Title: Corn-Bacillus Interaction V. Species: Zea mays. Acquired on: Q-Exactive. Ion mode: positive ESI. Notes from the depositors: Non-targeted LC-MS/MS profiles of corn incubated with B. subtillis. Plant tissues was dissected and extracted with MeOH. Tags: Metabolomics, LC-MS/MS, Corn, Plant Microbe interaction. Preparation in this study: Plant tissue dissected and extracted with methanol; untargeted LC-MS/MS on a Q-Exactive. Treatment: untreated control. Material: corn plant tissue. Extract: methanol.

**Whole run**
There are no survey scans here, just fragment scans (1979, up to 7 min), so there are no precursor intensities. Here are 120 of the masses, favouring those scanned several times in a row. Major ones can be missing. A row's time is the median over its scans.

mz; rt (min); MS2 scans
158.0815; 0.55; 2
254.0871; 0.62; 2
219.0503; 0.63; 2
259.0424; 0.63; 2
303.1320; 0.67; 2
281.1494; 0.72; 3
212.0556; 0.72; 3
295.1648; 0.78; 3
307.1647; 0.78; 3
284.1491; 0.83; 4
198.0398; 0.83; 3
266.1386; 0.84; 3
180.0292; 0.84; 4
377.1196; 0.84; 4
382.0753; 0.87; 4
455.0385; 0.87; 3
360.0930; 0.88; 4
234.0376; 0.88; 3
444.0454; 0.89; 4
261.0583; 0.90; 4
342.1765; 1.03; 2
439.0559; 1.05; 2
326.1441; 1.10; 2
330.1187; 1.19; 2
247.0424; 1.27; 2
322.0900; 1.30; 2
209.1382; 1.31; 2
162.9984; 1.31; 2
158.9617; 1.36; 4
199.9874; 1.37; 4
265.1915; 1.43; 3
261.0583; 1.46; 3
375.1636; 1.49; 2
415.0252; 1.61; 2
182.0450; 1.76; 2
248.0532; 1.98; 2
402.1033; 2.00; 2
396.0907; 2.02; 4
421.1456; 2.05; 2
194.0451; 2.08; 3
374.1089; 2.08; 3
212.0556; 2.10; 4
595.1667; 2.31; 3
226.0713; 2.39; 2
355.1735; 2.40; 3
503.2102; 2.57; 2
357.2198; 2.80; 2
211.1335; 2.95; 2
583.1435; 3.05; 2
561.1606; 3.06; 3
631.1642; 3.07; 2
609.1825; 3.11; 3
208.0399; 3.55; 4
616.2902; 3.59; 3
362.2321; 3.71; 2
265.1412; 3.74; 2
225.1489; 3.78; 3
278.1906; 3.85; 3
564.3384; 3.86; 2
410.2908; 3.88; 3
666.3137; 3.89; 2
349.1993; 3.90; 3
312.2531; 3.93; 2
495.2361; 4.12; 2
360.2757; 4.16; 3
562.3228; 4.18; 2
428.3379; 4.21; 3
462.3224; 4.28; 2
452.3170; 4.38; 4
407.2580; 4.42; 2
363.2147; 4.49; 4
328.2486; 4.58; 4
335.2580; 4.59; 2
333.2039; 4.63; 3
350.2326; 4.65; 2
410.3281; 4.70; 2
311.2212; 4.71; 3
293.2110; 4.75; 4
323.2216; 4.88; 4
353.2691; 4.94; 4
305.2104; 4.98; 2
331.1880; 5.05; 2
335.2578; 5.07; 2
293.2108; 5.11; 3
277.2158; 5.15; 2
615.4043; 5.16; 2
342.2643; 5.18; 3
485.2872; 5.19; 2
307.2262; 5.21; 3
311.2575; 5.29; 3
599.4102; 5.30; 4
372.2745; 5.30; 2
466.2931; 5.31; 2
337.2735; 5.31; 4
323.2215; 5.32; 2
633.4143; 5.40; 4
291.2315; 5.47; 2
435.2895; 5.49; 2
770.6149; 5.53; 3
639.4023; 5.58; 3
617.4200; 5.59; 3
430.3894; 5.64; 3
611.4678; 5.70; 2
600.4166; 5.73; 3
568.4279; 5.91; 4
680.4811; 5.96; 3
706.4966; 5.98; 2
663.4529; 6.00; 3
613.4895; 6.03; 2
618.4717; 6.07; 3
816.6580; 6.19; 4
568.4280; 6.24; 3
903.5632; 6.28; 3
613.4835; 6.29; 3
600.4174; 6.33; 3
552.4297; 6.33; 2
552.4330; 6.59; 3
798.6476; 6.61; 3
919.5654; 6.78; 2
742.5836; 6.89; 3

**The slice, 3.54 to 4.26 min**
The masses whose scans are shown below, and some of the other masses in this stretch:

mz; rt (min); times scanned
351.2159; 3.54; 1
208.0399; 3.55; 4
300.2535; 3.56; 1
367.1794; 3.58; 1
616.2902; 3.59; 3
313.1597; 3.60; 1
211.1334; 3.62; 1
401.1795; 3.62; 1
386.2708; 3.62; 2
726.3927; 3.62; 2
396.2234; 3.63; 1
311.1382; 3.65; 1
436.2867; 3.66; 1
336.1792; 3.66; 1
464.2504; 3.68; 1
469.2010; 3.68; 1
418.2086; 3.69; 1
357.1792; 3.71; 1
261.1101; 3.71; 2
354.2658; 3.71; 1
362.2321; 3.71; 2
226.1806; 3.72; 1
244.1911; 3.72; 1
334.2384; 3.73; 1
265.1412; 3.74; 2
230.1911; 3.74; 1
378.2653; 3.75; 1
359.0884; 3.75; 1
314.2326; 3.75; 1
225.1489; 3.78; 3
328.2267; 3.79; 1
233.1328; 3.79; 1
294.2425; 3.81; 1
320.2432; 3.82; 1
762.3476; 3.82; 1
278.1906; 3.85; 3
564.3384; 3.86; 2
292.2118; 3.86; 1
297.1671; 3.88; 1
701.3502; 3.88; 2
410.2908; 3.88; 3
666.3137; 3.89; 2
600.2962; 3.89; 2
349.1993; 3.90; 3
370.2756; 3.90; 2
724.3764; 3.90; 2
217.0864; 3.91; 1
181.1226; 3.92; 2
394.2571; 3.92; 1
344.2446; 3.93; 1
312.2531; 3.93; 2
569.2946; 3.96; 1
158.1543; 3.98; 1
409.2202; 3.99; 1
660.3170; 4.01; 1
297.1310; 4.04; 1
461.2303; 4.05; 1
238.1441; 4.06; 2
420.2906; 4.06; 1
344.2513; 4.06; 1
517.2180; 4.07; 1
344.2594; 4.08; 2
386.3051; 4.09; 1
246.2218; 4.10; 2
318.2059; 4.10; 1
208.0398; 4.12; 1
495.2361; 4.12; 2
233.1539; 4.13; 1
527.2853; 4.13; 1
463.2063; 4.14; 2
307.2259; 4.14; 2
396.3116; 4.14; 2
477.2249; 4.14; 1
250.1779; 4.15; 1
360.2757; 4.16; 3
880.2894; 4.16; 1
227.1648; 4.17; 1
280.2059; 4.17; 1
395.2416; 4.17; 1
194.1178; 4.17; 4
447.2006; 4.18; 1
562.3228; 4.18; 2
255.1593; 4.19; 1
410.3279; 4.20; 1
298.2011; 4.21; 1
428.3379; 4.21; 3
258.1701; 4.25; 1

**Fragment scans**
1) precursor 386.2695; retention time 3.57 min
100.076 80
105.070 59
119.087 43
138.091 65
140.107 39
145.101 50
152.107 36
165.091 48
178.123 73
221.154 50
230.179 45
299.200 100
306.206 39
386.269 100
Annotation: Ion formula probably C24H36NO3+. Confidence 0.63.
Peak formulas, by exact mass: m/z 386.269 C24H36NO3+ precursor | m/z 306.206 C18H28NO3+ loss of C6H8 | m/z 299.200 C20H27O2+ loss of C4H9NO | m/z 221.154 C14H21O2+ | m/z 178.123 C11H16NO+ | m/z 165.091 C10H13O2+ | m/z 152.107 C9H14NO+ | m/z 145.101 C11H13+ | m/z 140.107 C8H14NO+ | m/z 138.091 C8H12NO+ | m/z 105.070 C8H9+ | m/z 100.076 C5H10NO+

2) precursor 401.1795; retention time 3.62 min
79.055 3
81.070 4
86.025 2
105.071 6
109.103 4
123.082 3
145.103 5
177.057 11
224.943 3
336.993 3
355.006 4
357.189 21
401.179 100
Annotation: Neutral losses: CO2 to 357.189. Small ions: 105.071 C8H9+, 81.070 C6H9+, 79.055 C6H7+. Formula: undetermined. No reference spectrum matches.

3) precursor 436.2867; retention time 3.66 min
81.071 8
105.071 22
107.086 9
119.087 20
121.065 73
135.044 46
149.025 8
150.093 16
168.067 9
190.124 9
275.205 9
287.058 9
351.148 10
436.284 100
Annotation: Ion formula probably C28H38NO3+. This scan alone may not settle the call. Confidence 0.80.
Peak formulas, by exact mass: m/z 436.284 C28H38NO3+ precursor | m/z 135.044 C8H7O2+ | m/z 121.065 C8H9O+ | m/z 107.086 C8H11+ | m/z 81.071 C6H9+

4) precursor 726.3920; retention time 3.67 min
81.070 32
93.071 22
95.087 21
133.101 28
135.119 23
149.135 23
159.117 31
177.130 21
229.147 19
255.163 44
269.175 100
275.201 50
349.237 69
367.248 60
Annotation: Ion formula probably C33H60NO16+. Confidence 0.59.
Peak formulas, by exact mass: m/z 367.248 C21H35O5+ | m/z 349.237 C21H33O4+ | m/z 275.201 C18H27O2+ | m/z 269.175 C15H25O4+ | m/z 255.163 C17H21NO+• | m/z 229.147 C15H19NO+• | m/z 159.117 C12H15+ | m/z 133.101 C10H13+ | m/z 95.087 C7H11+ | m/z 81.070 C6H9+

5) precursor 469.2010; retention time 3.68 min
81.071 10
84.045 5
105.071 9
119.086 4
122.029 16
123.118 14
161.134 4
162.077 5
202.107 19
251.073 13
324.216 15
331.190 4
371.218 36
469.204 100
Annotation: Small ions: 119.086 C9H11+, 84.045 C4H6NO+, 81.071 C6H9+. Formula: undetermined. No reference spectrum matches.

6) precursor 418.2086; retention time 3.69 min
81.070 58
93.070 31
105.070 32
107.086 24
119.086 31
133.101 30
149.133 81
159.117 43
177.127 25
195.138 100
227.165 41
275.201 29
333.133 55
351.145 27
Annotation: Ion formula probably C19H32NO9+. This scan alone may not settle the call. Confidence 0.79.
Peak formulas, by exact mass: m/z 351.145 C18H23O7+ | m/z 333.133 C18H21O6+ | m/z 275.201 C18H27O2+ | m/z 227.165 C13H23O3+ | m/z 195.138 C12H19O2+ | m/z 177.127 C12H17O+ | m/z 159.117 C12H15+ | m/z 149.133 C11H17+ | m/z 133.101 C10H13+ | m/z 119.086 C9H11+ | m/z 107.086 C8H11+ | m/z 105.070 C8H9+ | m/z 93.070 C7H9+ | m/z 81.070 C6H9+

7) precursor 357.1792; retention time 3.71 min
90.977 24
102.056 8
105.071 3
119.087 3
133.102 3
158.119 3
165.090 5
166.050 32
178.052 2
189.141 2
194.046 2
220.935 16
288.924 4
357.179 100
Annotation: The ion is C18H26N2NaO4+. This ion alone may not settle the call.

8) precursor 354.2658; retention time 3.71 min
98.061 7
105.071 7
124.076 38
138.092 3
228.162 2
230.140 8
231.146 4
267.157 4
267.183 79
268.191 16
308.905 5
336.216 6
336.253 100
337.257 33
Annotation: Ion formula probably C20H36NO4+. Confidence 0.60.
Peak formulas, by exact mass: m/z 336.253 C20H34NO3+ loss of H2O | m/z 268.191 C15H26NO3+ loss of C5H10O | m/z 267.183 C15H25NO3+• | m/z 124.076 C7H10NO+

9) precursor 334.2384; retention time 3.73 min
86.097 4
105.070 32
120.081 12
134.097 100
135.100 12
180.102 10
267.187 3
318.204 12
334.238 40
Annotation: Formula candidates: C20H32NO3+, score 0.84. The first would be C20H31NO3 as [M+H]+. Assuming C20H32NO3+: assigned product ions: 180.102 C10H14NO2+, 134.097 C9H12N+, 120.081 C8H10N+, 105.070 C8H9+. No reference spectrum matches.

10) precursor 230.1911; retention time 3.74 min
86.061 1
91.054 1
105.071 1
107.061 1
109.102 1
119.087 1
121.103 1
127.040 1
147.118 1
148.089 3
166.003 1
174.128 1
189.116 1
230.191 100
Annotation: Neutral losses: C4H8 to 174.128. Small ions: 174.128 C12H16N+, 119.087 C9H11+, 109.102 C8H13+, 105.071 C8H9+, 91.054 C7H7+. Formula: undetermined. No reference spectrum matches.

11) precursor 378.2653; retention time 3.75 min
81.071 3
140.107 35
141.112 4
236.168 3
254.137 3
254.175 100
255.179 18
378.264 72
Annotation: Ion formula probably C22H36NO4+. Confidence 0.73.
Peak formulas, by exact mass: m/z 378.264 C22H36NO4+ precursor | m/z 254.175 C14H24NO3+ | m/z 140.107 C8H14NO+

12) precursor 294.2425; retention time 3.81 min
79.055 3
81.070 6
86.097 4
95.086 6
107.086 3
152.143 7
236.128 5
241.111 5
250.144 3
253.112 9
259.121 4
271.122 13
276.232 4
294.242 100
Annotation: The ion is C18H32NO2+.

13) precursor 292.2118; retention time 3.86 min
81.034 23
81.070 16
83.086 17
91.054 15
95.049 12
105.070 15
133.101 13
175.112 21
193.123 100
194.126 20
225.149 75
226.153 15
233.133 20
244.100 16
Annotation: Ion formula probably C14H30NO5+. This ion alone may not settle the call. Confidence 0.88.
Peak formulas, by exact mass: m/z 225.149 C13H21O3+ | m/z 193.123 C12H17O2+ | m/z 175.112 C12H15O+ | m/z 133.101 C10H13+ | m/z 105.070 C8H9+ | m/z 95.049 C6H7O+ | m/z 91.054 C7H7+ | m/z 83.086 C6H11+ | m/z 81.070 C6H9+ | m/z 81.034 C5H5O+

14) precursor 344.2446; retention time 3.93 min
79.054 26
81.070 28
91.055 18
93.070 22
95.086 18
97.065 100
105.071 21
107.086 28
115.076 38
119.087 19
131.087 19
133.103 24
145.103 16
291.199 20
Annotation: Ion formula probably C18H34NO5+. This scan alone may not settle the call. Confidence 0.84.
Peak formulas, by exact mass: m/z 115.076 C6H11O2+ | m/z 107.086 C8H11+ | m/z 97.065 C6H9O+ | m/z 95.086 C7H11+ | m/z 93.070 C7H9+ | m/z 81.070 C6H9+ | m/z 79.054 C6H7+

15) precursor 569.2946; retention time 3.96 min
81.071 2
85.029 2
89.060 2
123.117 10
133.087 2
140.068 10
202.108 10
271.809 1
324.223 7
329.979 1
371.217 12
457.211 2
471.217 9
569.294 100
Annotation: Ion formula probably C27H46NaO11+. This ion alone may not settle the call.

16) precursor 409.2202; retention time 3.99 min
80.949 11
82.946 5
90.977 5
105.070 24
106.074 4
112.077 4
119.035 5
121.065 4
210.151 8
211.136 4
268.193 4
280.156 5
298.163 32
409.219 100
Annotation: Small ions: 121.065 C8H9O+, 105.070 C8H9+. Formula: undetermined. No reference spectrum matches.

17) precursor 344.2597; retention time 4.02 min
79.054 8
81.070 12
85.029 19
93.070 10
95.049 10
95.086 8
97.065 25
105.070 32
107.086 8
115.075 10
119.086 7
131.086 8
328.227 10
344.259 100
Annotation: Ion formula probably C22H34NO2+. This scan alone may not settle the call. Confidence 0.71.
Peak formulas, by exact mass: m/z 344.259 C22H34NO2+ precursor | m/z 328.227 C21H30NO2+ loss of CH4 | m/z 131.086 C10H11+ | m/z 119.086 C9H11+ | m/z 115.075 C6H11O2+ | m/z 107.086 C8H11+ | m/z 105.070 C8H9+ | m/z 97.065 C6H9O+ | m/z 95.086 C7H11+ | m/z 95.049 C6H7O+ | m/z 93.070 C7H9+ | m/z 85.029 C4H5O2+ | m/z 81.070 C6H9+ | m/z 79.054 C6H7+

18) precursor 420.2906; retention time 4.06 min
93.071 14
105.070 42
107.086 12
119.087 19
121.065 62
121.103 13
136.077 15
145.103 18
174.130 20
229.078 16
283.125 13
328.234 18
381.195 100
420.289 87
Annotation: The ion is C28H38NO2+.

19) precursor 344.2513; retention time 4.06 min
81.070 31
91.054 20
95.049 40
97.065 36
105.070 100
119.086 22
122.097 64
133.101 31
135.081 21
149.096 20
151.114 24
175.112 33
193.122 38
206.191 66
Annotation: Small ions: 133.101 C10H13+, 122.097 C8H12N+, 119.086 C9H11+, 105.070 C8H9+, 91.054 C7H7+, 81.070 C6H9+. Formula: undetermined. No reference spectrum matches.

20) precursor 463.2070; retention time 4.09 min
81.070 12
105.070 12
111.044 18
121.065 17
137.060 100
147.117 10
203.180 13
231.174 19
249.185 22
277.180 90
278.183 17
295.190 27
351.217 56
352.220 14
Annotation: Small ions: 147.117 C11H15+, 105.070 C8H9+, 81.070 C6H9+. Formula: undetermined. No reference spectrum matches.

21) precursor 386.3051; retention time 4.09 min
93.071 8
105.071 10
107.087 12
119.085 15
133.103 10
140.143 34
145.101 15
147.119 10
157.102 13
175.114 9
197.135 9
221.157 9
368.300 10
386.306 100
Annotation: Small ions: 157.102 C12H13+, 145.101 C11H13+, 140.143 C9H18N+, 119.085 C9H11+, 93.071 C7H9+. Formula candidates: C25H40NO2+, score 0.28. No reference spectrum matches.

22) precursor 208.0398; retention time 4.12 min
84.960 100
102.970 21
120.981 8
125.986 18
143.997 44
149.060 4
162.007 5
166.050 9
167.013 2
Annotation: Likely calcium adduct ion: CaC7H10N3O2+. Confidence 0.80.

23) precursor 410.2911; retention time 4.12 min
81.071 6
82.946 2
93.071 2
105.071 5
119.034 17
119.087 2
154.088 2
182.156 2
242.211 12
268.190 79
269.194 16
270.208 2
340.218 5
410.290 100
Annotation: Ion formula probably C23H40NO5+. This scan alone may not settle the call. Confidence 0.79.
Peak formulas, by exact mass: m/z 410.290 C23H40NO5+ precursor | m/z 268.190 C15H26NO3+ | m/z 242.211 C14H28NO2+ | m/z 119.034 C4H7O4+ | m/z 81.071 C6H9+

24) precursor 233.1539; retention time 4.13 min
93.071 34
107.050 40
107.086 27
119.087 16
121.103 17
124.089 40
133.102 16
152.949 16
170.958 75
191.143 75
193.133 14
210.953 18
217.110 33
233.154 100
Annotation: The ion is C15H21O2+.

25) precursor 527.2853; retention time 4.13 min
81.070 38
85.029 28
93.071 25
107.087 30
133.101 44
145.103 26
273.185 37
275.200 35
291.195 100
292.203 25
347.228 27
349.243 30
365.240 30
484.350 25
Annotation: Small ions: 133.101 C10H13+, 93.071 C7H9+, 85.029 C4H5O2+, 81.070 C6H9+. Formula: undetermined. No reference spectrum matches.

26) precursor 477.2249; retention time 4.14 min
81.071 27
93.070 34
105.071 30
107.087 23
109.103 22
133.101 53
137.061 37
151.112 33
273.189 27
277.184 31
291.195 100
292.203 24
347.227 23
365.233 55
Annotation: Ion formula probably C24H33N2O8+. This spectrum alone may not be enough to confirm it. Confidence 0.73.
Peak formulas, by exact mass: m/z 365.233 C21H33O5+ | m/z 292.203 C18H28O3+• | m/z 291.195 C18H27O3+ | m/z 277.184 C20H23N+• | m/z 151.112 C10H15O+ | m/z 133.101 C10H13+ | m/z 105.071 C8H9+ | m/z 93.070 C7H9+ | m/z 81.071 C6H9+

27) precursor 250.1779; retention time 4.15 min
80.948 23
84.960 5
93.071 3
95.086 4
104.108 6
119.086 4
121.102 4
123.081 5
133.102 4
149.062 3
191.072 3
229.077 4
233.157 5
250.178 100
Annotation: The ion is C13H25NNaO2+. This ion alone may not settle the call.

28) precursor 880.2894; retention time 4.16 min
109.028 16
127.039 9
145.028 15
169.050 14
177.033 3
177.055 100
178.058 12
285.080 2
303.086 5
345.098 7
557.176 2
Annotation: Tentatively COc1cc(C=CC(=O)OCC2OC(COC(C)=O)(OC3OC(COC(C)=O)C(O)C(OC(C)=O)C3OC(C)=O)C(OC(=O)C=Cc3ccc(O)c(OC)c3)C2O)ccc1O or a related isomer (C40H46O21, [M+NH4]+). Confidence 0.53. Likely class: Carboxylic acids and derivatives.
Peak formulas, by exact mass: m/z 345.098 C18H17O7+ | m/z 303.086 C16H15O6+ | m/z 177.055 C10H9O3+ | m/z 169.050 C8H9O4+ | m/z 145.028 C9H5O2+ | m/z 127.039 C6H7O3+ | m/z 109.028 C6H5O2+

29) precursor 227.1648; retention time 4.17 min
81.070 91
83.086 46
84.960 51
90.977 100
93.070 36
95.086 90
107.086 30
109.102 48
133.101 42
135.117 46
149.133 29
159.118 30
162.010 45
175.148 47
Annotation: The ion is C13H23O3+. Confidence 1.00.
Peak formulas, by exact mass: m/z 159.118 C12H15+ | m/z 149.133 C11H17+ loss of C2H6O3 | m/z 135.117 C10H15+ loss of C3H8O3 | m/z 133.101 C10H13+ | m/z 109.102 C8H13+ | m/z 107.086 C8H11+ | m/z 95.086 C7H11+ | m/z 93.070 C7H9+ | m/z 83.086 C6H11+ | m/z 81.070 C6H9+

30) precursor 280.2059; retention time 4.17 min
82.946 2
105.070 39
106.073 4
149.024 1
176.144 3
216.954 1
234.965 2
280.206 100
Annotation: The ion is C20H26N+. This scan alone may not settle the call. Confidence 0.95.
Peak formulas, by exact mass: m/z 280.206 C20H26N+ precursor | m/z 176.144 C12H18N+ | m/z 105.070 C8H9+

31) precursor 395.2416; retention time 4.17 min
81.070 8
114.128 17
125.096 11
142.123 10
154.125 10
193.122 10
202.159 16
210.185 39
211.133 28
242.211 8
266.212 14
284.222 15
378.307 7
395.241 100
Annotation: Small ions: 114.128 C7H16N+, 81.070 C6H9+. Formula: undetermined. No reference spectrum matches.

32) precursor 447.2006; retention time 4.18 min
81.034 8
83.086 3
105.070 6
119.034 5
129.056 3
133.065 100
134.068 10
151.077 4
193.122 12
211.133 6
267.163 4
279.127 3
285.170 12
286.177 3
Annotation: Ion formula probably C24H31O8+. Confidence 0.63.
Peak formulas, by exact mass: m/z 285.170 C15H25O5+ | m/z 211.133 C12H19O3+ | m/z 193.122 C12H17O2+ | m/z 133.065 C9H9O+ | m/z 119.034 C4H7O4+ | m/z 105.070 C8H9+ | m/z 81.034 C5H5O+

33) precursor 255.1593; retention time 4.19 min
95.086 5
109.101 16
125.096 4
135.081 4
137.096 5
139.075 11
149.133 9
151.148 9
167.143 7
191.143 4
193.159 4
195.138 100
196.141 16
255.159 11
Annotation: C14H23O4+; most likely C14H22O4 as [M+H]+. No structure assigned. Confidence 0.90.
Peak formulas, by exact mass: m/z 255.159 C14H23O4+ precursor | m/z 195.138 C12H19O2+ loss of C2H4O2 | m/z 167.143 C11H19O+ loss of C3H4O3 | m/z 151.148 C11H19+ | m/z 149.133 C11H17+ | m/z 139.075 C8H11O2+ | m/z 137.096 C9H13O+ | m/z 125.096 C8H13O+ | m/z 109.101 C8H13+ | m/z 95.086 C7H11+

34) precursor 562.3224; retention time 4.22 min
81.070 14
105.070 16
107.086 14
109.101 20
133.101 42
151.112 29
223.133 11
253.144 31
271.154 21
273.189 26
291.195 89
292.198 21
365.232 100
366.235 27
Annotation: Ion formula probably C27H48NO11+. Confidence 0.77.
Peak formulas, by exact mass: m/z 365.232 C21H33O5+ | m/z 291.195 C18H27O3+ | m/z 271.154 C14H23O5+ | m/z 253.144 C14H21O4+ | m/z 223.133 C13H19O3+ | m/z 151.112 C10H15O+ | m/z 133.101 C10H13+ | m/z 109.101 C8H13+ | m/z 107.086 C8H11+ | m/z 105.070 C8H9+ | m/z 81.070 C6H9+

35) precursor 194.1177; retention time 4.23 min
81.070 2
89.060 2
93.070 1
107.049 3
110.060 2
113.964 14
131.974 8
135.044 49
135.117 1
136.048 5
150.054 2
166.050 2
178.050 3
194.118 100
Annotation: Ion formula probably C11H16NO2+. Confidence 0.79.
Peak formulas, by exact mass: m/z 194.118 C11H16NO2+ precursor | m/z 135.044 C8H7O2+ loss of C3H9N | m/z 107.049 C7H7O+ loss of C4H9NO

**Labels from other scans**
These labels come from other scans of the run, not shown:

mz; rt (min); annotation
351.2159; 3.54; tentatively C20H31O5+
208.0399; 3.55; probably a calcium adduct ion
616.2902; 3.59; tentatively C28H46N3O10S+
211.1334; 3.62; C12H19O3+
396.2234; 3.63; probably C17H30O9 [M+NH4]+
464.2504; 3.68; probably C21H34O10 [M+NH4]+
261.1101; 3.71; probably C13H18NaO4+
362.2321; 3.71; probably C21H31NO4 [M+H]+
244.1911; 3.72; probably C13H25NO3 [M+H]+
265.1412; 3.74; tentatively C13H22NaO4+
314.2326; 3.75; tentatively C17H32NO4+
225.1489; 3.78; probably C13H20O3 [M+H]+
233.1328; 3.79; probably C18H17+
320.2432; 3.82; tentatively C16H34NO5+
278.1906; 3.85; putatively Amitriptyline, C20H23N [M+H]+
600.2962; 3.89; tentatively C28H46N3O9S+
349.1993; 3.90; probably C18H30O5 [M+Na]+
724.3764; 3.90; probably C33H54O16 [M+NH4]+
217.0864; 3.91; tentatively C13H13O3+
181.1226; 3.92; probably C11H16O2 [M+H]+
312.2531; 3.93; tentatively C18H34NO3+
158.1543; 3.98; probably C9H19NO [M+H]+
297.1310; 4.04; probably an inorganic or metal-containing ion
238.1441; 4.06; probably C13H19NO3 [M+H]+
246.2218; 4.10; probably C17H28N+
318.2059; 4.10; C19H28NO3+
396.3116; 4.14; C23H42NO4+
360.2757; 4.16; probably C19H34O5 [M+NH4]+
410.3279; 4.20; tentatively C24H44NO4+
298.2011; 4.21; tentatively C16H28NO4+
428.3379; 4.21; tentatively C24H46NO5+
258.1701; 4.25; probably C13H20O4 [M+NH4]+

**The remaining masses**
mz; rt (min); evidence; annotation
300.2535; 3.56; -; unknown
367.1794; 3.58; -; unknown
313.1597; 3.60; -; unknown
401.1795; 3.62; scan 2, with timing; probably [M+Na]+ of the molecule that gives 396.2234 (C17H30O9)
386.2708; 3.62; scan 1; tentatively C24H36NO3+
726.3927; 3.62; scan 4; tentatively C33H60NO16+
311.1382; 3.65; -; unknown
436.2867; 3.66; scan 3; tentatively C28H38NO3+
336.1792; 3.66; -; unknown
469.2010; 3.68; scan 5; unknown
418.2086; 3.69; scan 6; tentatively C19H32NO9+
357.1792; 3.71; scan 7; probably C18H26N2NaO4+
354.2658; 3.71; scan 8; tentatively C20H36NO4+
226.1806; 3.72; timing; probably [M+H-H2O]+ of the molecule that gives 244.1911 (C13H25NO3)
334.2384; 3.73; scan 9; unknown
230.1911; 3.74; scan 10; unknown
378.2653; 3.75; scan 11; tentatively C22H36NO4+
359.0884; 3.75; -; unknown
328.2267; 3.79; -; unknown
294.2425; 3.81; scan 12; probably C18H32NO2+
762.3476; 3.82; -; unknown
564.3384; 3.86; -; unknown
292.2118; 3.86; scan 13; tentatively C14H30NO5+
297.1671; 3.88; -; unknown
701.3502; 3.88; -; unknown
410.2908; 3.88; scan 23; tentatively C23H40NO5+
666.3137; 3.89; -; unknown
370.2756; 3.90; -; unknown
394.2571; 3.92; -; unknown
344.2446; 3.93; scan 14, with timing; probably [M+NH4]+ of the molecule that gives 349.1993 (C18H30O5)
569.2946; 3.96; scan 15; tentatively C27H46NaO11+
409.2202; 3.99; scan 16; unknown
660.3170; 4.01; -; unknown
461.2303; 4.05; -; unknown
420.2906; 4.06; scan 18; probably C28H38NO2+
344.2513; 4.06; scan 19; unknown
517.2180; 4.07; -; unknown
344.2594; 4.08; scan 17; tentatively C22H34NO2+
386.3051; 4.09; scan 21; unknown
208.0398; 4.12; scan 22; probably a calcium adduct ion
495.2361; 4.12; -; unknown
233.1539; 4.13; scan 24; probably C15H21O2+
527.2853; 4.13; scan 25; unknown
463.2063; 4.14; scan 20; unknown
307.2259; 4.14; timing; probably [M+H-2H2O]+ of the molecule that gives 360.2757 (C19H34O5)
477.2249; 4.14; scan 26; tentatively C24H33N2O8+
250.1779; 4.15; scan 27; probably C13H25NNaO2+
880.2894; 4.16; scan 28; tentatively COc1cc(C=CC(=O)OCC2OC(COC(C)=O)(OC3OC(COC(C)=O)C(O)C(OC(C)=O)C3OC(C)=O)C(OC(=O)C=Cc3ccc(O)c(OC)c3)C2O)ccc1O or an isomer, C40H46O21 [M+NH4]+
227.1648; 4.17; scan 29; C13H23O3+
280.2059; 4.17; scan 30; probably C20H26N+
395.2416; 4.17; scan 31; unknown
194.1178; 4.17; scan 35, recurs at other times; tentatively C11H16NO2+ (perhaps background, or a peak's tail)
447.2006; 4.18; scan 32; tentatively C24H31O8+
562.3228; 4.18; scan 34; tentatively C27H48NO11+
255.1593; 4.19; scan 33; probably C14H22O4 [M+H]+

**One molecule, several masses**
- At 3.63 min, 2 masses probably come from one molecule, C17H30O9: 396.2234 [M+NH4]+ and 401.1795 [M+Na]+.
- At 3.72 min, 2 masses probably come from one molecule, C13H25NO3: 244.1911 [M+H]+ and 226.1806 [M+H-H2O]+.
- At 3.90 min, 2 masses probably come from one molecule, C18H30O5: 349.1993 [M+Na]+ and 344.2446 [M+NH4]+.
- At 4.16 min, 2 masses probably come from one molecule, C19H34O5: 360.2757 [M+NH4]+ and 307.2259 [M+H-2H2O]+.